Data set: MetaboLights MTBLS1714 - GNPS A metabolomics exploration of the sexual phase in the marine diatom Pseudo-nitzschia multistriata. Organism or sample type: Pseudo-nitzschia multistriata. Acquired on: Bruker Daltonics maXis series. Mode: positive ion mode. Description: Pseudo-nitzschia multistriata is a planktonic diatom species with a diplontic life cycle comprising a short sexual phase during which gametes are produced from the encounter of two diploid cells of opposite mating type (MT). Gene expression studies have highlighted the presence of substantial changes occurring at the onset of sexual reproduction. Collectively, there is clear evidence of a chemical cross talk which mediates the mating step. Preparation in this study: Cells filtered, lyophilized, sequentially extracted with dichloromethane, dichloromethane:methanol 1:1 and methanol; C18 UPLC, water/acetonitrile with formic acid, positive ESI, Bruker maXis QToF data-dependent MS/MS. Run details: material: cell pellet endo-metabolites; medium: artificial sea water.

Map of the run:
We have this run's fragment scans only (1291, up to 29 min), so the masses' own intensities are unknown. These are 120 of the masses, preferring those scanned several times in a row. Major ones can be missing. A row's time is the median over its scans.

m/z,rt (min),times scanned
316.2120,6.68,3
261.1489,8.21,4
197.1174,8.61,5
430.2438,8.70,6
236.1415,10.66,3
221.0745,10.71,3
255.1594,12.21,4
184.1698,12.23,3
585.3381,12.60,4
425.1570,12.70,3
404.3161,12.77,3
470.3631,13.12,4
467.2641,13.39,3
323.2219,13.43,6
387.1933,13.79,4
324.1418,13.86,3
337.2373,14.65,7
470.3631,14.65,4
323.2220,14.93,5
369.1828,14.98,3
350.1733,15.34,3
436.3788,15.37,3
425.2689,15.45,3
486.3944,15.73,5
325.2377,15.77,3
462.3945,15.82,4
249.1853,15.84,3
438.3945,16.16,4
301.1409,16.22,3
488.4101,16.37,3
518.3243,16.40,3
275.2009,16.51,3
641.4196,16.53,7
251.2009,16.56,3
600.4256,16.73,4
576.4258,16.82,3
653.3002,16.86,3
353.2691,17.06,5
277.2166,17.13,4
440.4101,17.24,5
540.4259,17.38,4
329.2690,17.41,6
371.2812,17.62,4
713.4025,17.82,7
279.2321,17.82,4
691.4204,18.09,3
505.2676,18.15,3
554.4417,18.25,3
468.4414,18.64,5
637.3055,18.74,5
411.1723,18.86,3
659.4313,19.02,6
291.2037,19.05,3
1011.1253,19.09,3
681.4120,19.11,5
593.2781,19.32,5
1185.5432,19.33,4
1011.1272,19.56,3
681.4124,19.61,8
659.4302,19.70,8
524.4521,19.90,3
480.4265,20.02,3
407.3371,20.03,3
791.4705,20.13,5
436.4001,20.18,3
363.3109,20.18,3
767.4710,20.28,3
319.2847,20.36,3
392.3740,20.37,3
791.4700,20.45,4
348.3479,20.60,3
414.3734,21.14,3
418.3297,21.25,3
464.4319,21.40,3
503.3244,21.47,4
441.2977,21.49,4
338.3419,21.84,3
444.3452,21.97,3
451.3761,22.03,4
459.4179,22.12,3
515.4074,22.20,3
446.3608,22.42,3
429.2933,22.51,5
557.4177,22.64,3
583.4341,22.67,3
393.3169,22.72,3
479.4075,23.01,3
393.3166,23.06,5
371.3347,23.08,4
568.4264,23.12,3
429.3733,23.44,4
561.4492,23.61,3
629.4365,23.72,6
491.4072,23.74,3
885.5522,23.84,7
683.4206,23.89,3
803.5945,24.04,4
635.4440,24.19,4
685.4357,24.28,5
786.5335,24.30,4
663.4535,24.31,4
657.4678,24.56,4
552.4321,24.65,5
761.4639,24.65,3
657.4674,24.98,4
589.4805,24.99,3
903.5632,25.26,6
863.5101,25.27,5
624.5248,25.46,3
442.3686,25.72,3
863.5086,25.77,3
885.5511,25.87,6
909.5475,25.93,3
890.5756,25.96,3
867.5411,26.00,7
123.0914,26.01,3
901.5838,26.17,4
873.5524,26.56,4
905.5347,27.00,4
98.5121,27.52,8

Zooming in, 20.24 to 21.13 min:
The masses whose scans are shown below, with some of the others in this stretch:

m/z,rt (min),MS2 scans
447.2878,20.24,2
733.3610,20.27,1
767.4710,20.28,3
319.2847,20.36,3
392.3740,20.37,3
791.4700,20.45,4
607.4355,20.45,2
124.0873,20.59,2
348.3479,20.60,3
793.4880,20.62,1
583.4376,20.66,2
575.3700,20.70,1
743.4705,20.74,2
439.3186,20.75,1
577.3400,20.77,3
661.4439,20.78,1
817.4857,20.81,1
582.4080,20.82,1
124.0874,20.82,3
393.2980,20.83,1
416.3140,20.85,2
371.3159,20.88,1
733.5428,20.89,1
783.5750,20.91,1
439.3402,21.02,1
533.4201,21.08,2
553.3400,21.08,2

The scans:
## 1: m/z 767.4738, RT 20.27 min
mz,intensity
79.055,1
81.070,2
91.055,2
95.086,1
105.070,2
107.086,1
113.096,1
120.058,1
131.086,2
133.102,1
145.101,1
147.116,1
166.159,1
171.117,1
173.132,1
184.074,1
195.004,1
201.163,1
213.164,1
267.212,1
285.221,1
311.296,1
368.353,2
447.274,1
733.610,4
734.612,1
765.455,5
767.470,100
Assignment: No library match. No formula scored well. Fragments with one fitting formula: 173.132 C13H17+, 171.117 C13H15+, 166.159 C11H20N+, 145.101 C11H13+, 133.102 C10H13+, 131.086 C10H11+, 107.086 C8H11+, 105.070 C8H9+, 95.086 C7H11+, 91.055 C7H7+, 81.070 C6H9+, 79.055 C6H7+. Possible markers: 91.055 (benzyl or tropylium).

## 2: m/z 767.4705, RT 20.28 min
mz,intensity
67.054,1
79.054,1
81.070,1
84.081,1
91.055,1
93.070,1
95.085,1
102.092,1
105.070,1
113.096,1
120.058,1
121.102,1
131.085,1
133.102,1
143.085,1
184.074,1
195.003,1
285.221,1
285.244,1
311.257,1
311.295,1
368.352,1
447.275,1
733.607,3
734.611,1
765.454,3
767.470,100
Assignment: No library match. No formula scored well. Fragments with one fitting formula: 143.085 C11H11+, 133.102 C10H13+, 121.102 C9H13+, 113.096 C7H13O+, 105.070 C8H9+, 102.092 C5H12NO+, 95.085 C7H11+, 93.070 C7H9+, 91.055 C7H7+, 84.081 C5H10N+, 81.070 C6H9+, 79.054 C6H7+, 67.054 C5H7+. Possible markers: 91.055 (benzyl or tropylium), 84.081 (lysine or pipecolate immonium).

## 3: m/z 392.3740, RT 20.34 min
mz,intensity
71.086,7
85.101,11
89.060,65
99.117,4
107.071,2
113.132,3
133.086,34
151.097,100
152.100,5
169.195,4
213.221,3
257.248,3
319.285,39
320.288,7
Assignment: Tentatively 1-[2-[2-(2-hexoxyethoxy)ethoxy]ethoxy]decane, CCCCCCCCCCOCCOCCOCCOCCCCCC or a related isomer (C22H46O4, [M+NH4]+). (p = 0.51).
Assigned peaks: 319.285 C18H39O4+ loss of C4H11N; 151.097 C6H15O4+; 99.117 C7H15+; 85.101 C6H13+; 71.086 C5H11+

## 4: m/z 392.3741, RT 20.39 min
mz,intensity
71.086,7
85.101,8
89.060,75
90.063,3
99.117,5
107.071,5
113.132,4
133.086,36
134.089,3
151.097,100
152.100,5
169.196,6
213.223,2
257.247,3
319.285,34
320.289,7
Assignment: Tentatively 1-[2-[2-(2-hexoxyethoxy)ethoxy]ethoxy]decane, CCCCCCCCCCOCCOCCOCCOCCCCCC or a related isomer (C22H46O4, [M+NH4]+). (p = 0.51).
Assigned peaks: 319.285 C18H39O4+ loss of C4H11N; 169.196 C12H25+; 151.097 C6H15O4+; 113.132 C8H17+; 107.071 C4H11O3+; 99.117 C7H15+; 85.101 C6H13+; 71.086 C5H11+

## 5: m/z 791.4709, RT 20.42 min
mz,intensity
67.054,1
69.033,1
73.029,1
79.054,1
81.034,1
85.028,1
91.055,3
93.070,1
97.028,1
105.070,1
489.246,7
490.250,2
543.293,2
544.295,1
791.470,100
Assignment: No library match. No formula scored well. Fragments with one fitting formula: 105.070 C8H9+, 97.028 C5H5O2+, 93.070 C7H9+, 91.055 C7H7+, 85.028 C4H5O2+, 81.034 C5H5O+, 79.054 C6H7+, 73.029 C3H5O2+, 69.033 C4H5O+, 67.054 C5H7+. Possible markers: 91.055 (benzyl or tropylium).

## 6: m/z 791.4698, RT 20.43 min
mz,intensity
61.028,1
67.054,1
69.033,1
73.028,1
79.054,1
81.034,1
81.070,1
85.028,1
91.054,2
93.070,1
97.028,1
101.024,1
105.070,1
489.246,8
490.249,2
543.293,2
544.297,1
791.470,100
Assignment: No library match. No formula scored well. Fragments with one fitting formula: 105.070 C8H9+, 101.024 C4H5O3+, 97.028 C5H5O2+, 93.070 C7H9+, 91.054 C7H7+, 85.028 C4H5O2+, 81.070 C6H9+, 81.034 C5H5O+, 79.054 C6H7+, 73.028 C3H5O2+, 69.033 C4H5O+, 67.054 C5H7+, 61.028 C2H5O2+. Possible markers: 91.054 (benzyl or tropylium).

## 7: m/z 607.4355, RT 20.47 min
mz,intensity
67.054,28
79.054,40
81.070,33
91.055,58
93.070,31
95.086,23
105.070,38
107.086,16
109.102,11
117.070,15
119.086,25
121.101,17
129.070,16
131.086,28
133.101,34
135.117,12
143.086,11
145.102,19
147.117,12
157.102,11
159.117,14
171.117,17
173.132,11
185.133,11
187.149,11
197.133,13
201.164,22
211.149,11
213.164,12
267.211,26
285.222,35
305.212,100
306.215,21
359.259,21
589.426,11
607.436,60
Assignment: Best ion formula, uncertain: C39H59O5+.
Assigned peaks: 607.436 C39H59O5+ precursor; 589.426 C39H57O4+ loss of H2O; 359.259 C23H35O3+; 305.212 C19H29O3+; 285.222 C20H29O+; 267.211 C20H27+; 213.164 C16H21+; 211.149 C16H19+; 201.164 C15H21+; 197.133 C15H17+; 187.149 C14H19+; 185.133 C14H17+; 173.132 C13H17+; 171.117 C13H15+; 159.117 C12H15+; 157.102 C12H13+; 147.117 C11H15+; 145.102 C11H13+; 143.086 C11H11+; 135.117 C10H15+; 133.101 C10H13+; 131.086 C10H11+; 129.070 C10H9+; 121.101 C9H13+; 119.086 C9H11+; 117.070 C9H9+; 109.102 C8H13+; 107.086 C8H11+; 105.070 C8H9+; 95.086 C7H11+; 93.070 C7H9+; 91.055 C7H7+; 81.070 C6H9+; 79.054 C6H7+; 67.054 C5H7+

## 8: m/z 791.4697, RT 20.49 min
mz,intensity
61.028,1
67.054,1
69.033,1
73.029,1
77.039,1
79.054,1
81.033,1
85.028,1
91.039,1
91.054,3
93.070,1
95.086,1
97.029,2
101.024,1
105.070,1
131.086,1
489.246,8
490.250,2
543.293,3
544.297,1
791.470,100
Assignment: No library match. No formula scored well. Fragments with one fitting formula: 131.086 C10H11+, 105.070 C8H9+, 101.024 C4H5O3+, 97.029 C5H5O2+, 95.086 C7H11+, 93.070 C7H9+, 91.054 C7H7+, 91.039 C3H7O3+, 85.028 C4H5O2+, 81.033 C5H5O+, 79.054 C6H7+, 77.039 C6H5+, 73.029 C3H5O2+, 69.033 C4H5O+, 67.054 C5H7+, 61.028 C2H5O2+. Possible markers: 91.054 (benzyl or tropylium).

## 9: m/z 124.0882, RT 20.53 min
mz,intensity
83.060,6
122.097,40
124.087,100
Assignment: Best ion formula, uncertain: C6H10N3+.

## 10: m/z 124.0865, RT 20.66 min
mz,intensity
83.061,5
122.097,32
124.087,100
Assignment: Best ion formula, uncertain: C6H10N3+.

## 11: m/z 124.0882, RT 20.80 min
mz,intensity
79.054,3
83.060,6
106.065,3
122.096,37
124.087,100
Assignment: Ion C6H10N3+, likely [M+H]+ of C6H9N3; structure open.

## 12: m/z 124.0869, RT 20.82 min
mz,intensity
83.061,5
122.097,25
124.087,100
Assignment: Best ion formula, uncertain: C6H10N3+.

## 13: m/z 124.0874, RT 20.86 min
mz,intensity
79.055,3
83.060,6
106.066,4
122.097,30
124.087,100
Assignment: Best ion formula, uncertain: C6H10N3+. A better scan would help confirm this.

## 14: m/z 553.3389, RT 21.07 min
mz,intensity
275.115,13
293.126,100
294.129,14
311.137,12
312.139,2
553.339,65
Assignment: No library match. Tentative formulas, best first: C31H45N4O5+, score 0.14.

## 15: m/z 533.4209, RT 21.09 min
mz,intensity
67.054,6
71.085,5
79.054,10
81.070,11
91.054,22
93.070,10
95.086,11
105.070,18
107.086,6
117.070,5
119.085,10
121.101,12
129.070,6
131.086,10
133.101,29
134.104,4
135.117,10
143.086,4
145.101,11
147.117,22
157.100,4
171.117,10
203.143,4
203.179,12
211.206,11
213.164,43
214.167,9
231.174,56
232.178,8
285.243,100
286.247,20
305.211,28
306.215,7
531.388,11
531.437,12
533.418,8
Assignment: Best ion formula, uncertain: C33H57O5+.
Assigned peaks: 533.418 C33H57O5+ precursor; 305.211 C19H29O3+; 285.243 C17H33O3+; 231.174 C16H23O+; 213.164 C16H21+; 211.206 C14H27O+; 203.179 C15H23+; 203.143 C14H19O+; 171.117 C13H15+; 147.117 C11H15+; 145.101 C11H13+; 143.086 C11H11+; 135.117 C10H15+; 133.101 C10H13+; 131.086 C10H11+; 129.070 C10H9+; 121.101 C9H13+; 119.085 C9H11+; 117.070 C9H9+; 107.086 C8H11+; 105.070 C8H9+; 95.086 C7H11+; 93.070 C7H9+; 91.054 C7H7+; 81.070 C6H9+; 79.054 C6H7+; 71.085 C5H11+; 67.054 C5H7+

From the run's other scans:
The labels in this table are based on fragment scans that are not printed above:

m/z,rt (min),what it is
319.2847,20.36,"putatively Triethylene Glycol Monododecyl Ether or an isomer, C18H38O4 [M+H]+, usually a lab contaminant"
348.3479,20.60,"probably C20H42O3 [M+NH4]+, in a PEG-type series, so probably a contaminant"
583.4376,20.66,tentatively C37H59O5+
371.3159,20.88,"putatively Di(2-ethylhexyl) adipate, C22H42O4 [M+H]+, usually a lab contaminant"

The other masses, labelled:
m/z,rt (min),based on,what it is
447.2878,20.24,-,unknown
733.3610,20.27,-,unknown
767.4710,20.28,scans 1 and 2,unknown
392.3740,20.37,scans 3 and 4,"tentatively 1-[2-[2-(2-hexoxyethoxy)ethoxy]ethoxy]decane or an isomer, C22H46O4 [M+NH4]+, usually a lab contaminant"
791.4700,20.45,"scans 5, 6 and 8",unknown
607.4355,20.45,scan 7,tentatively C39H59O5+
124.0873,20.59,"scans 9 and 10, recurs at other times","tentatively C6H10N3+ (perhaps background, or a peak's tail)"
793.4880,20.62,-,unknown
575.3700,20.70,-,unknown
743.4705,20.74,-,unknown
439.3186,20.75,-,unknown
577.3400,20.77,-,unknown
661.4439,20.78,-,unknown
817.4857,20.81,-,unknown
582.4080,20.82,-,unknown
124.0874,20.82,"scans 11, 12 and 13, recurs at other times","probably C6H9N3 [M+H]+ (perhaps background, or a peak's tail)"
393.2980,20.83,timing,"probably [M+Na]+ of the molecule that gives 371.3159 (putatively Di(2-ethylhexyl) adipate), usually a lab contaminant"
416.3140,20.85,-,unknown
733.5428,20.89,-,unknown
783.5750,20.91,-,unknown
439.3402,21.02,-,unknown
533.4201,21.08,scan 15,tentatively C33H57O5+
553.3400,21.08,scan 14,unknown

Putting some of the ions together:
- At 20.88 min, 2 masses probably come from one molecule, putatively Di(2-ethylhexyl) adipate (C22H42O4), usually a lab contaminant: 371.3159 [M+H]+ and 393.2980 [M+Na]+.